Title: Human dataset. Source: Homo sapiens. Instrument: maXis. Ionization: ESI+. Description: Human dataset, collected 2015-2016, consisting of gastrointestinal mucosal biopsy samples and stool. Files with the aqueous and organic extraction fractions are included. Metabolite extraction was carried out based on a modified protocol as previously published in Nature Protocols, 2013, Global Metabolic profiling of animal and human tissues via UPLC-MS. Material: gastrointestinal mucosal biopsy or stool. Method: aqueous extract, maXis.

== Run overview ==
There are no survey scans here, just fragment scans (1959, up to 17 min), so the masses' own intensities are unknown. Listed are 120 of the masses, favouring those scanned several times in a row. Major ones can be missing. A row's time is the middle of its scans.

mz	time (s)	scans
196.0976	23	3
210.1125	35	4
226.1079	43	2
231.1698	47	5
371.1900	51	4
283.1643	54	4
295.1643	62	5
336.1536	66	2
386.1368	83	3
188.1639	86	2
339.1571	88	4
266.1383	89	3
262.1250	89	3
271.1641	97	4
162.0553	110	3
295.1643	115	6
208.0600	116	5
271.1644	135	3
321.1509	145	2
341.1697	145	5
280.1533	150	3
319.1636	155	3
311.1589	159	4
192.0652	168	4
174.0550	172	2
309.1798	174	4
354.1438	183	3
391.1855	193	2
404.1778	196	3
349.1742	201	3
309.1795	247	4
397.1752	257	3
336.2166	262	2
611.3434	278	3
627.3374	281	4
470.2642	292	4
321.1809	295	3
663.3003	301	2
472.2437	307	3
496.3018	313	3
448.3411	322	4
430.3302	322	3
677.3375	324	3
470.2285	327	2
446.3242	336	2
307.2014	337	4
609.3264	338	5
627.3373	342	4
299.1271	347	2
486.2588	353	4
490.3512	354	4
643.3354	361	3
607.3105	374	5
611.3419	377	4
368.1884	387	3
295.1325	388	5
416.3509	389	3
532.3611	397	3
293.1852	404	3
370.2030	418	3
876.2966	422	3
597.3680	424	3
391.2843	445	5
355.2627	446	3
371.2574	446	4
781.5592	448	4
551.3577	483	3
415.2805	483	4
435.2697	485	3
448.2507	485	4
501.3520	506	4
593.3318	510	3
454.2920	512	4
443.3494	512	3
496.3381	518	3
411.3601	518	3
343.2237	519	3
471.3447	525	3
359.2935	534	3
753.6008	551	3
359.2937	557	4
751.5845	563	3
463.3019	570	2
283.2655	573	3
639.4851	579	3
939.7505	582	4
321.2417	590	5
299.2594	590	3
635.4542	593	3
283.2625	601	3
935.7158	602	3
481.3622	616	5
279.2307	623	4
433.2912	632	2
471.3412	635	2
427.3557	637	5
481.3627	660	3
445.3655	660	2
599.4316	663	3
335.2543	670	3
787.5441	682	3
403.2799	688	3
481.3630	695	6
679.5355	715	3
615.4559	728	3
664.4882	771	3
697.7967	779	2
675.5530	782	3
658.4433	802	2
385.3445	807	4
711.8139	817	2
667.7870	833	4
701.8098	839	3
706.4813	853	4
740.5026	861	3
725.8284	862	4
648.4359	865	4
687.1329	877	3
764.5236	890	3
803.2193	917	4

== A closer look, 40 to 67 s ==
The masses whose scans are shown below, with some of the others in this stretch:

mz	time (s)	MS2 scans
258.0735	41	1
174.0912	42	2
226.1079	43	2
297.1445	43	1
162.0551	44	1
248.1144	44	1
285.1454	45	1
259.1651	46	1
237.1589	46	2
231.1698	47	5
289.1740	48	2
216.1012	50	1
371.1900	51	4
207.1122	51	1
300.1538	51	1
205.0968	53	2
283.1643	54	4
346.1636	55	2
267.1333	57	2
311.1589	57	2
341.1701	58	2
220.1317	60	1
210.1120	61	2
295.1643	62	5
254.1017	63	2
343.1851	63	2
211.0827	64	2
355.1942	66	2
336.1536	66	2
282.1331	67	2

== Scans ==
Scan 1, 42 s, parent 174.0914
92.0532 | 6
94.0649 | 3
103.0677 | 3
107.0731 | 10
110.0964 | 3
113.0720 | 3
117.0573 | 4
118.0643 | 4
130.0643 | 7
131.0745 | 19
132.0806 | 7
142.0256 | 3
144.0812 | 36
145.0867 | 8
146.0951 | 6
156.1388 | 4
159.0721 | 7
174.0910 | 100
Tentative composition C11H12NO+. (p = 0.86).
Candidates for C11H11NO [M+H]+, with the chance of each: 0.26 Pyroquilon, O=C1CCc2cccc3c2N1CC3; 0.74 other
Fragment ions: 174.0910 = C11H12NO+ precursor; 144.0812 = C10H10N+ (loss of CH2O); 130.0643 = C9H8N+ (loss of C2H4O); 118.0643 = C8H8N+ (loss of C3H4O); 117.0573 = C8H7N+•; 107.0731 = C7H9N+•; 94.0649 = C6H8N+ (loss of C5H4O)

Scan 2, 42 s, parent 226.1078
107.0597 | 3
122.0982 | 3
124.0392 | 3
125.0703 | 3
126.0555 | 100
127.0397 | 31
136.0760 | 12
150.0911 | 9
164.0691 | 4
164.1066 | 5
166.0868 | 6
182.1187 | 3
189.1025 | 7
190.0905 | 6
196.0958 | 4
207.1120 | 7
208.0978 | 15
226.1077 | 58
C11H16NO4+; most likely C11H15NO4 as [M+H]+. No structure assigned. (p = 0.85).
Fragment ions: 226.1077 = C11H16NO4+ precursor; 208.0978 = C11H14NO3+ (loss of H2O); 196.0958 = C10H14NO3+ (loss of CH2O); 166.0868 = C9H12NO2+ (loss of C2H4O2); 164.1066 = C10H14NO+ (loss of CH2O3); 150.0911 = C9H12NO+ (loss of C2H4O3); 136.0760 = C8H10NO+ (loss of C3H6O3); 127.0397 = C6H7O3+ (loss of C5H9NO); 126.0555 = C6H8NO2+

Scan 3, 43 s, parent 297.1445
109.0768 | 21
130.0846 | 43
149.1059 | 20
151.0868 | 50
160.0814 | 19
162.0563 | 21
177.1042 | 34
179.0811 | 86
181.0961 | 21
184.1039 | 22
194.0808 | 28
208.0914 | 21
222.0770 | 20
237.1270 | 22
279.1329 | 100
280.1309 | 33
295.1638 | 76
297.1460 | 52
Tentative composition C14H21N2O5+. A better scan would help confirm this.

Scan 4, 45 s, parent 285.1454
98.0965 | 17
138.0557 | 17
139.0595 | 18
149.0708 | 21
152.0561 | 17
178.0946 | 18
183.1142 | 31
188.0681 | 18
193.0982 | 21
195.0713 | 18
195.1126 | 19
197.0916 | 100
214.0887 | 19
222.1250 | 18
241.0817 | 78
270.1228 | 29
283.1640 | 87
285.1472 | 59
Fragments with one fitting formula: 138.0557 C7H8NO2+, 98.0965 C6H12N+. No confident formula. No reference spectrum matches.

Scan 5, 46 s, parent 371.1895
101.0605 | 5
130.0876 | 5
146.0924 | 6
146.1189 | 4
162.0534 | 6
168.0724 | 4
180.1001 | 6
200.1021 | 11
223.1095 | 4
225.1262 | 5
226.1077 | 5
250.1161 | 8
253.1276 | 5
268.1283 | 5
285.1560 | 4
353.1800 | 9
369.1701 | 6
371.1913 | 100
Precursor loses H2O to 353.1800. Fragments with one fitting formula: 101.0605 C5H9O2+. No confident formula. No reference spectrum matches.

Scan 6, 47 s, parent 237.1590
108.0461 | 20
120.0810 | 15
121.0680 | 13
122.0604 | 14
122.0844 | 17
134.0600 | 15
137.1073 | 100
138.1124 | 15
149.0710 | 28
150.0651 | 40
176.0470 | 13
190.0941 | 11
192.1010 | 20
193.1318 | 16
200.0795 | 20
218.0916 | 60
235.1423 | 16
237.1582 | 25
Tentative composition C13H21N2O2+. A better scan would help confirm this.

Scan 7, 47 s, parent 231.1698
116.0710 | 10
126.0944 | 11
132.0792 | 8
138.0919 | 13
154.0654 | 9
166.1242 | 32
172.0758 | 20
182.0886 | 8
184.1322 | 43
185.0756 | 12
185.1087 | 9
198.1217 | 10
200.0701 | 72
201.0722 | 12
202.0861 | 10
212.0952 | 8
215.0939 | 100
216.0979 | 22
Fragments with one fitting formula: 116.0710 C5H10NO2+. No confident formula. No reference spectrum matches.

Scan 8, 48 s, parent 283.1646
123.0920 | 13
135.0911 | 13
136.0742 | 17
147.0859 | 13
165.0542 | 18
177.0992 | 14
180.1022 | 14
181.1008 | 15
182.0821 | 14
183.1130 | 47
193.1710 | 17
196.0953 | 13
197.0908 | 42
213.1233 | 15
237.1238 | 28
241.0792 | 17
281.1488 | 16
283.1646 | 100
Tentative composition C14H23N2O4+. Another ion of the same compound would help confirm this.

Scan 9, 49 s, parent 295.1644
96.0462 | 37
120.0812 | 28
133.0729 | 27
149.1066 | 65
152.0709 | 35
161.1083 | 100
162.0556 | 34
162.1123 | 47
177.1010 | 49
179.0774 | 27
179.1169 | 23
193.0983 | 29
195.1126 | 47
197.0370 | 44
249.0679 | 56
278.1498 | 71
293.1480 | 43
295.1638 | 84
Tentative composition C15H23N2O4+. A better scan would help confirm this.

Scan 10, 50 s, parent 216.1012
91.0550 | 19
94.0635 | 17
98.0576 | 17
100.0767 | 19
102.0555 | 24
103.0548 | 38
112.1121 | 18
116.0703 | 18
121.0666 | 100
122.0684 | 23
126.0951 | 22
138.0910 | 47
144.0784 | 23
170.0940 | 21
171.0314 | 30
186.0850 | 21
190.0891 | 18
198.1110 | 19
Tentative composition C13H14NO2+. Some main peaks are unassigned, so the spectrum may be mixed.

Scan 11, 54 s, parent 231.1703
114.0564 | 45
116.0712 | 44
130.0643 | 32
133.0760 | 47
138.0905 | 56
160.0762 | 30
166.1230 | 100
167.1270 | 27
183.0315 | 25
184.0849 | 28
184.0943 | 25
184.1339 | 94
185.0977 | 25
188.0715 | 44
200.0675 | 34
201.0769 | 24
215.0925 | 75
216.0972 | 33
Fragments with one fitting formula: 116.0712 C5H10NO2+. No confident formula. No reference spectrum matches.

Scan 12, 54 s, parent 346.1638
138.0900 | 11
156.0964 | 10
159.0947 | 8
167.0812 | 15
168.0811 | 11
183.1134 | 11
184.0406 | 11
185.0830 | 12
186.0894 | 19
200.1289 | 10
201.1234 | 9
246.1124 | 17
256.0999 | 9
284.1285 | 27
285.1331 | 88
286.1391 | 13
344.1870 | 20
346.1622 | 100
Tentative composition C19H24NO5+.

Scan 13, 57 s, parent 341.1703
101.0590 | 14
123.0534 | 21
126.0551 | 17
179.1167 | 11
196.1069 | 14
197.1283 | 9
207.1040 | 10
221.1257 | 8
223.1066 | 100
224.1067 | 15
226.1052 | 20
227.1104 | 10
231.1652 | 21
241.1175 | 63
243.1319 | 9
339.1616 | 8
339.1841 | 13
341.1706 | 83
C16H25N2O6+; most likely C16H24N2O6 as [M+H]+. No structure assigned. A better scan would help confirm this. (p = 0.77).
Fragment ions: 341.1706 = C16H25N2O6+ precursor; 241.1175 = C11H17N2O4+; 224.1067 = C15H14NO+; 223.1066 = C11H15N2O3+; 197.1283 = C10H17N2O2+; 179.1167 = C10H15N2O+; 126.0551 = C6H8NO2+; 101.0590 = C5H9O2+

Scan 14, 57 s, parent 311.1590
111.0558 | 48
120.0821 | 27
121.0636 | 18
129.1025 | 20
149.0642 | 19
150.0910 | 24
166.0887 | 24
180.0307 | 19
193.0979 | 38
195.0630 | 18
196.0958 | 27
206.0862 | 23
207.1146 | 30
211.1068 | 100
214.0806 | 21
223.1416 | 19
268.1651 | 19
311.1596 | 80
Tentative composition C15H23N2O5+. A better scan would help confirm this.

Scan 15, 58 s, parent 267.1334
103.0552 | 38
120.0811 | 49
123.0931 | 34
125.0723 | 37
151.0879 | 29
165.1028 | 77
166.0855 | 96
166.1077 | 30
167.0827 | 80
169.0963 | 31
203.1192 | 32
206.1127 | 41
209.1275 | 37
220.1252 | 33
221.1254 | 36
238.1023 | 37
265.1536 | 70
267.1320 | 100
Tentative composition C13H19N2O4+. This spectrum alone may not be enough to confirm it.

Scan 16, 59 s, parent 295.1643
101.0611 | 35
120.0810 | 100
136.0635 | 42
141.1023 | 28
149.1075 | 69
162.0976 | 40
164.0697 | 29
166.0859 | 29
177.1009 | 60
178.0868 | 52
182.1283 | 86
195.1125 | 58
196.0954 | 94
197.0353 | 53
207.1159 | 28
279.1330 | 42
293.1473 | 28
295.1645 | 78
Tentative composition C15H23N2O4+. (p = 0.59).
Fragment ions: 295.1645 = C15H23N2O4+ precursor; 279.1330 = C14H19N2O4+ (loss of CH4); 196.0954 = C10H14NO3+ (loss of C5H9NO); 195.1125 = C10H15N2O2+; 178.0868 = C10H12NO2+; 166.0859 = C9H12NO2+; 164.0697 = C9H10NO2+; 149.1075 = C9H13N2+; 141.1023 = C7H13N2O+; 136.0635 = C7H8N2O+•; 120.0810 = C8H10N+

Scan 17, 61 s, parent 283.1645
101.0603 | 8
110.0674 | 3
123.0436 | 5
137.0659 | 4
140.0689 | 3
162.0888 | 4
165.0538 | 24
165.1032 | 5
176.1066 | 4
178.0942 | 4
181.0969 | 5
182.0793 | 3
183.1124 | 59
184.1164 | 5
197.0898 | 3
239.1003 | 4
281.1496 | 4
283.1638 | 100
Tentative composition C14H23N2O4+. (p = 0.59).
Fragment ions: 283.1638 = C14H23N2O4+ precursor; 183.1124 = C9H15N2O2+; 181.0969 = C9H13N2O2+; 176.1066 = C11H14NO+; 165.0538 = C9H9O3+; 123.0436 = C7H7O2+; 101.0603 = C5H9O2+

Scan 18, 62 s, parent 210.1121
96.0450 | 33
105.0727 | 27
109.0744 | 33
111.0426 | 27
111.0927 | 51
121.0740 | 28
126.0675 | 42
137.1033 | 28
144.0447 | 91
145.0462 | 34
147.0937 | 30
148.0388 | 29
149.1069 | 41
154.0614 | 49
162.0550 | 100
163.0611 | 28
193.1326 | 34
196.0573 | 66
C11H16NO3+; most likely C11H15NO3 as [M+H]+. No structure assigned.

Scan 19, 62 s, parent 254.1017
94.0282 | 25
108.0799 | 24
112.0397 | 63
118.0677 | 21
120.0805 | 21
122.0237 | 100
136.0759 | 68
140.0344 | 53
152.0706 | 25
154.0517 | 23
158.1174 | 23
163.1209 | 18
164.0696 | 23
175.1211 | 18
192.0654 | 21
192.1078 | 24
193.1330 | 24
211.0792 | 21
C12H16NO5+; most likely C12H15NO5 as [M+H]+. No structure assigned.

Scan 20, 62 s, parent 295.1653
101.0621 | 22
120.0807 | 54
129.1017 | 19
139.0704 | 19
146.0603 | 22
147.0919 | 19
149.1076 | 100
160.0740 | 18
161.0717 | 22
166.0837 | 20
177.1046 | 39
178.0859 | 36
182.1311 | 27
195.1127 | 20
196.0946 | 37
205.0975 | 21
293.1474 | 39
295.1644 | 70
Tentative composition C15H23N2O4+. A better scan would help confirm this.

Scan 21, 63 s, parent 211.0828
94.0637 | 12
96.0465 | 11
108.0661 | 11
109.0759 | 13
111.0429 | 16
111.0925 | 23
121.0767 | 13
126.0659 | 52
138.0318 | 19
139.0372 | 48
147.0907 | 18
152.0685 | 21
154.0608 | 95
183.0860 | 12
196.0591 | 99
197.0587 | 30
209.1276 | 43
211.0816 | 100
C8H11N4O3+; most likely C8H10N4O3 as [M+H]+. No structure assigned. (p = 0.73). Likely class: Imidazopyrimidines.
Candidates for C8H10N4O3 [M+H]+, with the chance of each: 0.34 1,3,7-trimethyluric acid, Cn1c(=O)c2c(nc(O)n2C)n(C)c1=O; 0.04 1,7,9-trimethyl-3H-purine-2,6,8-trione, Cn1c(=O)[nH]c2c(c1=O)n(C)c(=O)n2C; 0.03 2-methoxy-1,7-dimethyl-9H-purine-6,8-dione, COc1nc2nc(O)n(C)c2c(=O)n1C (in silico); 0.59 other
Fragment ions: 211.0816 = C8H11N4O3+ precursor; 196.0591 = C7H8N4O3+•; 154.0608 = C6H8N3O2+ (loss of C2H3NO); 152.0685 = C6H8N4O+•; 139.0372 = C5H5N3O2+•; 126.0659 = C5H8N3O+ (loss of C3H3NO2); 121.0767 = C7H9N2+ (loss of CH2N2O3); 111.0925 = C6H11N2+ (loss of C2N2O3); 111.0429 = C4H5N3O+•; 109.0759 = C6H9N2+

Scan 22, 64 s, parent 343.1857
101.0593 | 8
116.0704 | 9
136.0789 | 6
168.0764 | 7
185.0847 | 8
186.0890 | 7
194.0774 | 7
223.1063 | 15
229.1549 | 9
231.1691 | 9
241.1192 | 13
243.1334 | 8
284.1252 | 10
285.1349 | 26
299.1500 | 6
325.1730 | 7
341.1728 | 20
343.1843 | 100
Fragments with one fitting formula: 168.0764 C7H10N3O2+, 116.0704 C5H10NO2+. No confident formula. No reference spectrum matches.

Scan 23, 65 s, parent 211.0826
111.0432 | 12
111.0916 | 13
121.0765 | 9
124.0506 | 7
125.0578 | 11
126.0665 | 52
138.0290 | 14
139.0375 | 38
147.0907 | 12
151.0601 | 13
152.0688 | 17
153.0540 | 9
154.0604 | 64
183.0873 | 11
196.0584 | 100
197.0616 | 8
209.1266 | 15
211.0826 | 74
The ion is C8H11N4O3+. (p = 0.95).
Fragment ions: 211.0826 = C8H11N4O3+ precursor; 196.0584 = C7H8N4O3+•; 183.0873 = C7H11N4O2+ (loss of CO); 154.0604 = C6H8N3O2+ (loss of C2H3NO); 152.0688 = C6H8N4O+•; 139.0375 = C5H5N3O2+•; 138.0290 = C5H4N3O2+ (loss of C3H7NO); 126.0665 = C5H8N3O+ (loss of C3H3NO2); 125.0578 = C5H7N3O+•; 124.0506 = C5H6N3O+ (loss of C3H5NO2); 121.0765 = C7H9N2+ (loss of CH2N2O3); 111.0916 = C6H11N2+ (loss of C2N2O3); 111.0432 = C6H7O2+

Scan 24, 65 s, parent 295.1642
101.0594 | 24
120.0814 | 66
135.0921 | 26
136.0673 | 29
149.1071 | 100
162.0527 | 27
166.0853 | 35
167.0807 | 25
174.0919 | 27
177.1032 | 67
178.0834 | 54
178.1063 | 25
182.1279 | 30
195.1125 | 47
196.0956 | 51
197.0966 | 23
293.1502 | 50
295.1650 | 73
Tentative composition C15H23N2O4+. (p = 0.59).
Candidates for C15H22N2O4 [M+H]+, with the chance of each: 0.12 methyl 4-amino-N-(tert-butoxycarbonyl)phenylalaninate, COC(=O)C(Cc1ccc(N)cc1)NC(=O)OC(C)(C)C; 0.88 other
Fragment ions: 295.1650 = C15H23N2O4+ precursor; 196.0956 = C10H14NO3+ (loss of C5H9NO); 195.1125 = C10H15N2O2+; 174.0919 = C11H12NO+; 167.0807 = C8H11N2O2+; 166.0853 = C9H12NO2+; 149.1071 = C9H13N2+; 135.0921 = C8H11N2+; 120.0814 = C8H10N+; 101.0594 = C5H9O2+

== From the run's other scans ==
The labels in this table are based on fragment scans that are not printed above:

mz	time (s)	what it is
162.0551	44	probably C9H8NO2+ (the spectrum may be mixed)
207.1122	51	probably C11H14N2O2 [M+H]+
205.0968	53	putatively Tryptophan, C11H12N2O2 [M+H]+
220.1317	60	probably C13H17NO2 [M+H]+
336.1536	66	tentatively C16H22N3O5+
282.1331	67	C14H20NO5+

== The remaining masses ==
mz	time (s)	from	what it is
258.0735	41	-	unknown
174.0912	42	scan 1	tentatively C11H12NO+
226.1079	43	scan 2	probably C11H15NO4 [M+H]+
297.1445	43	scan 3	tentatively C14H21N2O5+
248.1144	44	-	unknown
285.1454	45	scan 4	unknown
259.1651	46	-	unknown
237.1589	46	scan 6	tentatively C13H21N2O2+
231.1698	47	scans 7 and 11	unknown
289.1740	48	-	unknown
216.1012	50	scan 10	tentatively C13H14NO2+ (the spectrum may be mixed)
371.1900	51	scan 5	unknown
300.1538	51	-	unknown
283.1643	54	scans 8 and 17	tentatively C14H23N2O4+
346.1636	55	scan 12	tentatively C19H24NO5+
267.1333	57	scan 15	tentatively C13H19N2O4+
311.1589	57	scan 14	tentatively C15H23N2O5+
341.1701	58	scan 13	probably C16H24N2O6 [M+H]+
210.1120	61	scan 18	probably C11H15NO3 [M+H]+
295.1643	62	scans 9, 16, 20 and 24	tentatively C15H23N2O4+
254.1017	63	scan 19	probably C12H15NO5 [M+H]+
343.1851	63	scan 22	unknown
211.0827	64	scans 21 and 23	probably C8H10N4O3 [M+H]+
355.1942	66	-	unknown